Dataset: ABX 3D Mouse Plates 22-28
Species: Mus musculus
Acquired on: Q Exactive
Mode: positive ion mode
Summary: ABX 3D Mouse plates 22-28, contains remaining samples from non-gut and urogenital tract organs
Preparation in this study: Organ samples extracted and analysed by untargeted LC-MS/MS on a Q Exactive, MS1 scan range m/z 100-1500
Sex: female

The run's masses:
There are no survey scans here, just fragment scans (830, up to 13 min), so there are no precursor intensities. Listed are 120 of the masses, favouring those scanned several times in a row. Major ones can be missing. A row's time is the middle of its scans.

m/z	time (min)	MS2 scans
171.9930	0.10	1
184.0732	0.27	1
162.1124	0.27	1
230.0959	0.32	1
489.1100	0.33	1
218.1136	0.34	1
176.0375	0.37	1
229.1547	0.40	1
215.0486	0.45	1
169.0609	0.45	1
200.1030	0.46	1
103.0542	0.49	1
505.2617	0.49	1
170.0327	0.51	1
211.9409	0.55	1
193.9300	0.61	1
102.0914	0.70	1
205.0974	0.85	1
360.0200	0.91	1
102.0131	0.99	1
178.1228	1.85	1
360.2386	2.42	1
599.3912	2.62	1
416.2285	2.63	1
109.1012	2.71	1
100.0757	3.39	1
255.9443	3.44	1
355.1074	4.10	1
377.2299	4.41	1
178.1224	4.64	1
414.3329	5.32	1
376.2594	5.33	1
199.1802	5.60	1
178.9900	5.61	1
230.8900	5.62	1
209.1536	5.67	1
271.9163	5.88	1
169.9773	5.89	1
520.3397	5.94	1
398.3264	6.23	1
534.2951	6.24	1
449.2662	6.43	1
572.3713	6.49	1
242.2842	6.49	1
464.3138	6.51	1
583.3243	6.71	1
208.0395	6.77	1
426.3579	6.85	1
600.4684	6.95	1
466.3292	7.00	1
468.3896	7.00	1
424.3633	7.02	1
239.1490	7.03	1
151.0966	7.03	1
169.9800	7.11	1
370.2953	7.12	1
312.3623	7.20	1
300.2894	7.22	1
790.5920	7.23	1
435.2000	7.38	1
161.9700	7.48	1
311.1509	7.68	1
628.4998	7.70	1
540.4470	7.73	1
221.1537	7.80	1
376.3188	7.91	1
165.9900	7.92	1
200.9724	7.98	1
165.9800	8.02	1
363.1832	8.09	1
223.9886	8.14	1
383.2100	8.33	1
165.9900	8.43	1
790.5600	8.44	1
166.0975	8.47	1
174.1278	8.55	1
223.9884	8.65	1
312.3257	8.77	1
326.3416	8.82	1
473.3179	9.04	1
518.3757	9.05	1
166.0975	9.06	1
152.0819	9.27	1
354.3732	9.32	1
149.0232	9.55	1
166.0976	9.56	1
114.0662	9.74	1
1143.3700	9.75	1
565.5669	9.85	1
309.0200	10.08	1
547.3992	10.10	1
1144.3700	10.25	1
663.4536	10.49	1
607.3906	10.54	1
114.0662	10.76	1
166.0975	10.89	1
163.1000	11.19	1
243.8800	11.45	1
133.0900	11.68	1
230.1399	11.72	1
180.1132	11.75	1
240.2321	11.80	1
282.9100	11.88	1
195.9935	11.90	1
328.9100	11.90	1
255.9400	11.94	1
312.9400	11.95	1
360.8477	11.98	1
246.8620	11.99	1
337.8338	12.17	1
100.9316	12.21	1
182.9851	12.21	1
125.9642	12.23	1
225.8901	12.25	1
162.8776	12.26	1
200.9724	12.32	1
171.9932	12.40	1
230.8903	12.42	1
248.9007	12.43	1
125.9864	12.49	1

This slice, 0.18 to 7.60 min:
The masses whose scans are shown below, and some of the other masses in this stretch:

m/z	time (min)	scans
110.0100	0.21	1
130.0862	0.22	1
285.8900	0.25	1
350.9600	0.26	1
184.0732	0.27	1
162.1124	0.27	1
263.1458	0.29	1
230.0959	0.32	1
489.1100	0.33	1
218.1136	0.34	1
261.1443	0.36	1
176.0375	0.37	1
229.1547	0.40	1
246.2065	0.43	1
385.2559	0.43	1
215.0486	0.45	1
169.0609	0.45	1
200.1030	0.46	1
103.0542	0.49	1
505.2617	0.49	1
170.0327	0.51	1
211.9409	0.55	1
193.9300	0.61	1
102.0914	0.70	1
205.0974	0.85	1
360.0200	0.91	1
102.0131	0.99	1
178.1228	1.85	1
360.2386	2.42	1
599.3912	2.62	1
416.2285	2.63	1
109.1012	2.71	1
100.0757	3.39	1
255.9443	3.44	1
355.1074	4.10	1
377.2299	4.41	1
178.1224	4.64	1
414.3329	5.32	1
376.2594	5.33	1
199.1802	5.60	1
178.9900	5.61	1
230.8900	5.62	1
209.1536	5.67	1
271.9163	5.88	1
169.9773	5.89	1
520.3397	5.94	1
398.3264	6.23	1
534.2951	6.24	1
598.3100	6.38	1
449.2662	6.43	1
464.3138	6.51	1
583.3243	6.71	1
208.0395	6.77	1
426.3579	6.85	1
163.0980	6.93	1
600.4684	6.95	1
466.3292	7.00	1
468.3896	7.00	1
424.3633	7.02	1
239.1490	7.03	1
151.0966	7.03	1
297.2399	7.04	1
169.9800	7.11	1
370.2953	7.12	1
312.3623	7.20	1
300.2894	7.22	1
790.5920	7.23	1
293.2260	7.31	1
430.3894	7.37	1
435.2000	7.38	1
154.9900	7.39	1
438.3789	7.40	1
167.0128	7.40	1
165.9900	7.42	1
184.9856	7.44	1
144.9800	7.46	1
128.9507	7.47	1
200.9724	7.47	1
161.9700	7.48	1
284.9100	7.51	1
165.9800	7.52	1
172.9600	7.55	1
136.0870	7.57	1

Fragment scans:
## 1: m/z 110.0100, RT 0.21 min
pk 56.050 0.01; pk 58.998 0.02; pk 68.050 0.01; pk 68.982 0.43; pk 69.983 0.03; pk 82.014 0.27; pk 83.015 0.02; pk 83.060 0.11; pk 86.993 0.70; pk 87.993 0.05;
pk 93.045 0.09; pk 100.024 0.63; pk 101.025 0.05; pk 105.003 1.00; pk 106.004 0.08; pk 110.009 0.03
Formula: undetermined. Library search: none.

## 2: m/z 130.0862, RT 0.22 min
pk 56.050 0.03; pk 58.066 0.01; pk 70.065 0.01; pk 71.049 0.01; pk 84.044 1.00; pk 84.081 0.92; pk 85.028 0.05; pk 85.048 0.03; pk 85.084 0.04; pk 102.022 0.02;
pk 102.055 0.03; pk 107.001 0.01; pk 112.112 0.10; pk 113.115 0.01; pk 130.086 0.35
The ion is C6H12NO2+. Likely class: Carboxylic acids and derivatives.
Peak assignments: 84.044: C4H6NO+; 84.081: C5H10N+; 85.028: C4H5O2+; 130.086: precursor

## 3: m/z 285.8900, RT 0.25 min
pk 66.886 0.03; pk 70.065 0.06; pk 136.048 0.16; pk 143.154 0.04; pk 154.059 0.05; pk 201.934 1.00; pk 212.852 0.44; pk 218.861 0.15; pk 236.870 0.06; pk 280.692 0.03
Likely inorganic or metal-containing ion.

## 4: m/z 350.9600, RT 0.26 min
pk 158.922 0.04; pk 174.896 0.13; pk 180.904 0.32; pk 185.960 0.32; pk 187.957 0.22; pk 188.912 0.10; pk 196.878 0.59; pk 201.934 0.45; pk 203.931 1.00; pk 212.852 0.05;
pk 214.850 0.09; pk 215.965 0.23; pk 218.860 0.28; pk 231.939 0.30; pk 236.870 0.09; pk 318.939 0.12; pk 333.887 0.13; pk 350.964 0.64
Likely inorganic or metal-containing ion.

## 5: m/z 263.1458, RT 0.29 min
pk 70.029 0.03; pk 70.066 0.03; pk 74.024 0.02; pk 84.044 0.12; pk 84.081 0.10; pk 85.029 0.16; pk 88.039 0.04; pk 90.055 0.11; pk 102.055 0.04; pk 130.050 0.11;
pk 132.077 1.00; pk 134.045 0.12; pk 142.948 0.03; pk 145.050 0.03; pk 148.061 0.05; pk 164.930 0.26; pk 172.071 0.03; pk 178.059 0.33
The ion is C8H19N6O4+. Likely class: Carboxylic acids and derivatives.
Peak assignments: 84.044: C4H6NO+; 84.081: C5H10N+; 85.029: C4H5O2+; 88.039: C3H6NO2+; 90.055: C3H8NO2+; 130.050: C5H8NO3+; 132.077: C4H10N3O2+; 134.045: C4H8NO4+; 148.061: C5H10NO4+

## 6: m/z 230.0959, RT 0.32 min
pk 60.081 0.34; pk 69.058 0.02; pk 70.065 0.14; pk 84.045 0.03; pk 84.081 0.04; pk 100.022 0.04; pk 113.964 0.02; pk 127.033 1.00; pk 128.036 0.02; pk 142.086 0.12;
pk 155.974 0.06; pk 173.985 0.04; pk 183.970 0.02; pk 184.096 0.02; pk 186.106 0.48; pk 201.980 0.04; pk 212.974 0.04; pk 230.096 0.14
The ion is C9H16N3O2S+.
Peak assignments: 60.081: C3H10N+; 70.065: C4H8N+; 127.033: C5H7N2S+; 142.086: C7H12NO2+; 186.106: C8H16N3S+; 230.096: precursor

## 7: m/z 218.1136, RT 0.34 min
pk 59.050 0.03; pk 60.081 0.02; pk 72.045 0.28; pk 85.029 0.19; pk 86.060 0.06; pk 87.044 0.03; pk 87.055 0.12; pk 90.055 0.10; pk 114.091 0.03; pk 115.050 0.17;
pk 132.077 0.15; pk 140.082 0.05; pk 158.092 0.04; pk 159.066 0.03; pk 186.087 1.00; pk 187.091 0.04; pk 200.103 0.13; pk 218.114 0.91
The ion is C8H16N3O4+. Likely class: Carboxylic acids and derivatives.
Peak assignments: 72.045: C3H6NO+; 85.029: C4H5O2+; 86.060: C4H8NO+; 87.055: C3H7N2O+; 90.055: C3H8NO2+; 115.050: C4H7N2O2+; 132.077: C4H10N3O2+; 140.082: C6H10N3O+; 186.087: C7H12N3O3+; 200.103: C8H14N3O3+; 218.114: precursor

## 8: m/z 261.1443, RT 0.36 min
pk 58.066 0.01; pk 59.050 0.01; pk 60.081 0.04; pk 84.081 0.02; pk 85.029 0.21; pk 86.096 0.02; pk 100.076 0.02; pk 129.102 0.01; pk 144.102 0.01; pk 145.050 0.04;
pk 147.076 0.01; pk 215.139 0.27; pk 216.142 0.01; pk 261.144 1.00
The ion is C11H21N2O5+.
Peak assignments: 58.066: C3H8N+; 59.050: C3H7O+; 60.081: C3H10N+; 84.081: C5H10N+; 85.029: C4H5O2+; 86.096: C5H12N+; 100.076: C5H10NO+; 144.102: C7H14NO2+; 145.050: C6H9O4+; 215.139: C10H19N2O3+; 261.144: precursor

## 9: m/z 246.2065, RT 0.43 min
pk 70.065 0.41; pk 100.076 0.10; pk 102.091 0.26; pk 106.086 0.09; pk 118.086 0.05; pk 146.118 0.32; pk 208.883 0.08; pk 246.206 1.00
The ion is C13H28NO3+.
Peak assignments: 70.065: C4H8N+; 100.076: C5H10NO+; 102.091: C5H12NO+; 106.086: C4H12NO2+; 118.086: C5H12NO2+; 146.118: C7H16NO2+; 246.206: precursor

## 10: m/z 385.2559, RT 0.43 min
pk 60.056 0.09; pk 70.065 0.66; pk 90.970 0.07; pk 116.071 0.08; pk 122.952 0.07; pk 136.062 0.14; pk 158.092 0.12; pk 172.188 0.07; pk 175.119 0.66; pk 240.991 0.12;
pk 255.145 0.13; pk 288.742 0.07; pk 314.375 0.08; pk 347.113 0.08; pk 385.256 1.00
Ion C17H33N6O4+, likely [M+H]+ of C17H32N6O4; structure open. Likely class: Polypeptides.
Peak assignments: 70.065: C4H8N+; 116.071: C5H10NO2+; 136.062: C5H6N5+; 158.092: C6H12N3O2+; 175.119: C6H15N4O2+; 255.145: C11H19N4O3+; 385.256: precursor
Possible structures for C17H32N6O4 [M+H]+ (probability): 0.26 leucylprolylarginine, CC(C)CC(N)C(=O)N1CCCC1C(=O)NC(CCCN=C(N)N)C(=O)O; 0.16 Ile-Pro-Arg, CCC(C)C(N)C(=O)N1CCCC1C(=O)NC(CCCN=C(N)N)C(=O)O; 0.58 not listed

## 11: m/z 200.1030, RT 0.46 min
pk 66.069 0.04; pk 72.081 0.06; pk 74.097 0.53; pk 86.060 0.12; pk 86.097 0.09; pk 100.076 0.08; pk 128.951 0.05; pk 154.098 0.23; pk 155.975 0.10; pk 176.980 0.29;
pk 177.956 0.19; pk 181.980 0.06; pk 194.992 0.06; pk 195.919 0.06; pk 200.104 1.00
The ion is C8H14N3O3+. May be an in-source fragment.
Peak assignments: 72.081: C4H10N+; 74.097: C4H12N+; 86.060: C4H8NO+; 86.097: C5H12N+; 100.076: C5H10NO+; 154.098: C7H12N3O+; 200.104: precursor

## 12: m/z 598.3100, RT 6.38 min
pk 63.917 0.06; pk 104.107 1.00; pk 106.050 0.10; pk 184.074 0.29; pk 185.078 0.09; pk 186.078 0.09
Small ions: 106.050 C3H8NO3+, 104.107 C5H14NO+. Commonly read as 104.107 (choline), though other structures fit. Ranked ion formulas (unconfirmed): C30H45N3NaO8+ 0.30. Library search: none.

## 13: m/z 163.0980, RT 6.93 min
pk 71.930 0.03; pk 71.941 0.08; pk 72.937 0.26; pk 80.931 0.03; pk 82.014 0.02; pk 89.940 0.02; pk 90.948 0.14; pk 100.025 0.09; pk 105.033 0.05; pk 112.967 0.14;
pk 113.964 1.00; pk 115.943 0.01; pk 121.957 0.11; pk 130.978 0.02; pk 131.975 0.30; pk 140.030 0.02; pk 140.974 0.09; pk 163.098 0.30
Best ion formula, uncertain: C8H11N4+. This spectrum alone may not be enough to confirm it. Some main peaks are unassigned, so the spectrum may be mixed.

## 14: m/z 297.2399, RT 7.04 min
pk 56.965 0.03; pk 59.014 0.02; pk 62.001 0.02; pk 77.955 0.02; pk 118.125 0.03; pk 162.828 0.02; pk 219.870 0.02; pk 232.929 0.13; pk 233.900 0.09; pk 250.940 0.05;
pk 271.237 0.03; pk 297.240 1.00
Likely inorganic or metal-containing ion. This scan alone may not settle the call.

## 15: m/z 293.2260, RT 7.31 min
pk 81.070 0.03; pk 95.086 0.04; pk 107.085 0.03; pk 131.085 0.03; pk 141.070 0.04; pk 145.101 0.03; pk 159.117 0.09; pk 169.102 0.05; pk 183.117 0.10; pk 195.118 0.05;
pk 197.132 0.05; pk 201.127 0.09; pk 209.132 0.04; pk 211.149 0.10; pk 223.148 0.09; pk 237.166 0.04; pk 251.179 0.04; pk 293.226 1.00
Best ion formula, uncertain: C22H29+. This ion alone may not settle the call.
Peak assignments: 81.070: C6H9+; 95.086: C7H11+; 107.085: C8H11+; 131.085: C10H11+; 141.070: C11H9+; 145.101: C11H13+; 159.117: C12H15+; 169.102: C13H13+; 183.117: C14H15+; 195.118: C15H15+; 197.132: C15H17+; 209.132: C16H17+; 211.149: C16H19+; 223.148: C17H19+; 293.226: precursor

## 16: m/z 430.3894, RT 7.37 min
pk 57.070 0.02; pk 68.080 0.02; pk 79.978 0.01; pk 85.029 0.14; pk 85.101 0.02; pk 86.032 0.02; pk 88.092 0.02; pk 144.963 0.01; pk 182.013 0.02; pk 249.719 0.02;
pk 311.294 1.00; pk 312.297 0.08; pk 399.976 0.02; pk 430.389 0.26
Best ion formula, uncertain: C25H52NO4+.
Peak assignments: 85.029: C4H5O2+; 311.294: C20H39O2+; 430.389: precursor
Possible structures for C25H52NO4 [M]+ (probability): 0.45 bis(2-hydroxyethyl)-methyl-(2-octadecanoyloxyethyl)azanium, CCCCCCCCCCCCCCCCCC(=O)OCC[N+](C)(CCO)CCO; 0.55 not listed

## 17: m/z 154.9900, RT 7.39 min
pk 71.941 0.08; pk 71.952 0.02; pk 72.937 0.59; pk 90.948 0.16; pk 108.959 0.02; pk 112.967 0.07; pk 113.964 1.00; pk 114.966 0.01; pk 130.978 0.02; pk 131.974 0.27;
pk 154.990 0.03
Likely inorganic or metal-containing ion.

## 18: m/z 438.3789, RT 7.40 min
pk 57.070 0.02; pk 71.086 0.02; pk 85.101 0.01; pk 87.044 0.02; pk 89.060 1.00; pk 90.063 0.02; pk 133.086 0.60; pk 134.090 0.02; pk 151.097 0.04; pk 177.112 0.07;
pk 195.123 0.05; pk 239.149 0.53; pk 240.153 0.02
Ion C23H52NO6+, likely [M+NH4]+ of C23H48O6; structure open.
Peak assignments: 151.097: C6H15O4+; 195.123: C8H19O5+; 239.149: C10H23O6+
Possible structures for C23H48O6 [M+NH4]+ (probability): 0.20 2-[2-[2-[2-(2-tridecoxyethoxy)ethoxy]ethoxy]ethoxy]ethanol, CCCCCCCCCCCCCOCCOCCOCCOCCOCCO; 0.11 CCCCCCCCCCCC(C)OCCOCCOCCOCCOCCO (in silico); 0.69 not listed

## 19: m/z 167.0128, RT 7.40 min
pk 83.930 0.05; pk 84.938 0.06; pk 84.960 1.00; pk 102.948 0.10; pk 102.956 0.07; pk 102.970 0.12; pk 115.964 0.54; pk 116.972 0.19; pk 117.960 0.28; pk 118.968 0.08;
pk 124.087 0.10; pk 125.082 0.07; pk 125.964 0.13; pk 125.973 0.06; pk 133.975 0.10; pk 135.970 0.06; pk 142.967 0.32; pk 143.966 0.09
Likely inorganic or metal-containing ion.

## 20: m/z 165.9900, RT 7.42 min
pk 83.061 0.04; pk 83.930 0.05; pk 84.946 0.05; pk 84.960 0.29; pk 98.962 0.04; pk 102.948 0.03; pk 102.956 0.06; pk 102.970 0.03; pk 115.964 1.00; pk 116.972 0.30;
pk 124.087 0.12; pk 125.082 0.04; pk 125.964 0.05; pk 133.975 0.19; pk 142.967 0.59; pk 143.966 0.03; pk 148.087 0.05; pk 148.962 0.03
Likely inorganic or metal-containing ion.

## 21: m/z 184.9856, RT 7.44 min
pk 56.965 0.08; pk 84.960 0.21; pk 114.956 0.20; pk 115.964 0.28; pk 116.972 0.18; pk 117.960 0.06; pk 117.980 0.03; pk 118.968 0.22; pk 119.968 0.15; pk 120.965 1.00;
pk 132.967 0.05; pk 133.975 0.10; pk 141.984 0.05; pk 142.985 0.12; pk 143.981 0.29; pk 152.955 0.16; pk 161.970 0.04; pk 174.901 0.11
Likely inorganic or metal-containing ion.

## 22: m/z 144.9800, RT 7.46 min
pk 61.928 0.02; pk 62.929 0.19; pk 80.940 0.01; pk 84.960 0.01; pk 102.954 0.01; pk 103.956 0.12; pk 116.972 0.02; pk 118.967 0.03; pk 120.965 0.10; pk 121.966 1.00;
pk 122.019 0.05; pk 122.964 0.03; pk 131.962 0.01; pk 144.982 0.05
Likely inorganic or metal-containing ion.

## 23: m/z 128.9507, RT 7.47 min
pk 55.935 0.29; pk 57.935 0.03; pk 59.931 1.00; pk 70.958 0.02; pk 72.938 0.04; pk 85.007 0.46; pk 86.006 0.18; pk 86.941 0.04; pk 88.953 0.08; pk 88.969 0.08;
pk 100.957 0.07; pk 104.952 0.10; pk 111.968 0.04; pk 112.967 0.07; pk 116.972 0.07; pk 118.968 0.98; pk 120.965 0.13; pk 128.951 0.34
Likely inorganic or metal-containing ion.

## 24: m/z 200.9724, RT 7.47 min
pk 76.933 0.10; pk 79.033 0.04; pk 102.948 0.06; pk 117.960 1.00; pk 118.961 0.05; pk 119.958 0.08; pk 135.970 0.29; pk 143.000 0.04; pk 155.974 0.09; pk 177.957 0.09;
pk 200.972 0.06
Likely inorganic or metal-containing ion.

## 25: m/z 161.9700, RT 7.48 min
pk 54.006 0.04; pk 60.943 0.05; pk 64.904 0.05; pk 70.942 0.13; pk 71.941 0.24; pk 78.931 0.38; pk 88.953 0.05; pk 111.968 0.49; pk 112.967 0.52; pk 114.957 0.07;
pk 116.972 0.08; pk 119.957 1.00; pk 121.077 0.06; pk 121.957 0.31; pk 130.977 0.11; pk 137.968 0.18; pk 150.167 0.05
Likely inorganic or metal-containing ion.

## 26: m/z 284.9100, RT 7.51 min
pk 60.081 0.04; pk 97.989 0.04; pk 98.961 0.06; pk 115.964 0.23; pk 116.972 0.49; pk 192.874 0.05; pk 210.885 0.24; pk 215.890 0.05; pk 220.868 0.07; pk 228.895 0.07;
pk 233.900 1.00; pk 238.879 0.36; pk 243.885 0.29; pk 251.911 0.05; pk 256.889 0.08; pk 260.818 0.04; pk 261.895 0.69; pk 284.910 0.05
Likely inorganic or metal-containing ion.

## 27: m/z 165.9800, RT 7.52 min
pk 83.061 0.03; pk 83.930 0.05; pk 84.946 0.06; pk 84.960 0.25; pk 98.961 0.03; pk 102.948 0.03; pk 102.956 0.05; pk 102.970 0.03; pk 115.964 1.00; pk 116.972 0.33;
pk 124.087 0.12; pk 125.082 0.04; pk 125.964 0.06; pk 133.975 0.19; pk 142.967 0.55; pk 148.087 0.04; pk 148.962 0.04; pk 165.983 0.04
Likely inorganic or metal-containing ion.

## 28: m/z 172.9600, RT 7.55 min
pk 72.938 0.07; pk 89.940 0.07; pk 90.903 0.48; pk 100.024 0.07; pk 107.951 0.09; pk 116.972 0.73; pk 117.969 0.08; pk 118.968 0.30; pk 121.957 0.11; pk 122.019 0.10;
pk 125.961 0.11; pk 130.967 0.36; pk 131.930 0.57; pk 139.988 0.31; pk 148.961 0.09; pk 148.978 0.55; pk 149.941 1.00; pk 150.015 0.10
Likely inorganic or metal-containing ion.

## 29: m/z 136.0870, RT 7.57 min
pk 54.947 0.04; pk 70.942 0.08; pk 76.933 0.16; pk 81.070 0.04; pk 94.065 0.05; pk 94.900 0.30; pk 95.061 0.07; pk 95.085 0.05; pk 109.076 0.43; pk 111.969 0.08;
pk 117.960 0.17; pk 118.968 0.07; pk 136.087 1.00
The ion is C7H10N3+.

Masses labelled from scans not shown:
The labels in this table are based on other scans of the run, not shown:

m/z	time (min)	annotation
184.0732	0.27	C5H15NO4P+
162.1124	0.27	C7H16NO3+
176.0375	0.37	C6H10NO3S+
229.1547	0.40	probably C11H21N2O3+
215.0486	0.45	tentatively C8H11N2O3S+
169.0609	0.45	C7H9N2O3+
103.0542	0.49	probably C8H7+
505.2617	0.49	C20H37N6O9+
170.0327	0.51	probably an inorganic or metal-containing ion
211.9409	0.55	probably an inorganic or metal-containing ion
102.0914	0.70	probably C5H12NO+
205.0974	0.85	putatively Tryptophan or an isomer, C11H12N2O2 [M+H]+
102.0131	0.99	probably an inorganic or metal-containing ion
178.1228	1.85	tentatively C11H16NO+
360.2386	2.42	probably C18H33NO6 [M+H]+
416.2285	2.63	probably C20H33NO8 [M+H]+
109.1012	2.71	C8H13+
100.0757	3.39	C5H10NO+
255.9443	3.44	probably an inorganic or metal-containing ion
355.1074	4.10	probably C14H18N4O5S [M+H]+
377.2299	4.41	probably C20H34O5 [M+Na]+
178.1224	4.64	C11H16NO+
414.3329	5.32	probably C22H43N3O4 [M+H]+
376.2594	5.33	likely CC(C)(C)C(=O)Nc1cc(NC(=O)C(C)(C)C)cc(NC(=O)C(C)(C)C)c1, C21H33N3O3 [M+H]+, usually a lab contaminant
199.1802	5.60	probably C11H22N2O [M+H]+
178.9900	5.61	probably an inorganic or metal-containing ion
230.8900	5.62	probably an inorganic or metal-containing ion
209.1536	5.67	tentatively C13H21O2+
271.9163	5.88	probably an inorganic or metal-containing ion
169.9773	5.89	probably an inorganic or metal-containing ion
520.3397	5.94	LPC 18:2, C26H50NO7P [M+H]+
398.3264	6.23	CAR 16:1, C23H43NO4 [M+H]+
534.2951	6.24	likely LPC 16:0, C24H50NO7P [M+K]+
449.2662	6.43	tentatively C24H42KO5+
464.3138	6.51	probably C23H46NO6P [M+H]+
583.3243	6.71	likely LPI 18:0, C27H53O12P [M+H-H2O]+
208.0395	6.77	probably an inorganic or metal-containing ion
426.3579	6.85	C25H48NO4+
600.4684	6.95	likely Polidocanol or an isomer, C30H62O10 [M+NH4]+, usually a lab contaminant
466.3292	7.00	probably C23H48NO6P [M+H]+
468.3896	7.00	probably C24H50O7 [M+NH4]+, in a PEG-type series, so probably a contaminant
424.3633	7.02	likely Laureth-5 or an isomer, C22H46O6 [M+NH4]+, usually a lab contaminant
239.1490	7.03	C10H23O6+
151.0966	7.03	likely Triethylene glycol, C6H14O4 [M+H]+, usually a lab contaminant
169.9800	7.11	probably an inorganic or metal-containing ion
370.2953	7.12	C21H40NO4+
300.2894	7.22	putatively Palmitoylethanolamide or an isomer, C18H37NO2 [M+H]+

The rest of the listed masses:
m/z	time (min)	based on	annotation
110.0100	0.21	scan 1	unlabelled
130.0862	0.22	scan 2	C6H12NO2+
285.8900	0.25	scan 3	probably an inorganic or metal-containing ion
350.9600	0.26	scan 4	probably an inorganic or metal-containing ion
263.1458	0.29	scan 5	C8H19N6O4+
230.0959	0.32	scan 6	C9H16N3O2S+
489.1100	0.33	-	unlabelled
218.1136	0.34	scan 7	C8H16N3O4+
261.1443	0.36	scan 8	C11H21N2O5+
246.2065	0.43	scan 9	C13H28NO3+
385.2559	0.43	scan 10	probably C17H32N6O4 [M+H]+
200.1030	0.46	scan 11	probably C8H14N3O3+
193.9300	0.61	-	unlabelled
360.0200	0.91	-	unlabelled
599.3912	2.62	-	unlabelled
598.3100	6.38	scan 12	unlabelled
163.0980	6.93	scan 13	tentatively C8H11N4+ (the spectrum may be mixed)
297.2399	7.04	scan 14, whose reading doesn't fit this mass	unlabelled
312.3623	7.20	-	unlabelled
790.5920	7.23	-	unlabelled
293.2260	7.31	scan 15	tentatively C22H29+
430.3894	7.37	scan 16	tentatively C25H52NO4+
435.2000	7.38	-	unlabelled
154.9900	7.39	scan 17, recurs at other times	probably an inorganic or metal-containing ion (perhaps background, or a peak's tail)
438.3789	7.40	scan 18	probably C23H48O6 [M+NH4]+, in a PEG-type series, so probably a contaminant
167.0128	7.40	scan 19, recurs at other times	probably an inorganic or metal-containing ion (perhaps background, or a peak's tail)
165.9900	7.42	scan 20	probably an inorganic or metal-containing ion
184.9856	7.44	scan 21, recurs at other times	probably an inorganic or metal-containing ion (perhaps background, or a peak's tail)
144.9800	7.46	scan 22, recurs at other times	probably an inorganic or metal-containing ion (perhaps background, or a peak's tail)
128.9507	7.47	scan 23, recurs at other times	probably an inorganic or metal-containing ion (perhaps background, or a peak's tail)
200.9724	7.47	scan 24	probably an inorganic or metal-containing ion
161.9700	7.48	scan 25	probably an inorganic or metal-containing ion
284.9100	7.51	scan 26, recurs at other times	probably an inorganic or metal-containing ion (perhaps background, or a peak's tail)
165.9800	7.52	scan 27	probably an inorganic or metal-containing ion
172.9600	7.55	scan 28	probably an inorganic or metal-containing ion
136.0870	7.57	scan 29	probably C7H10N3+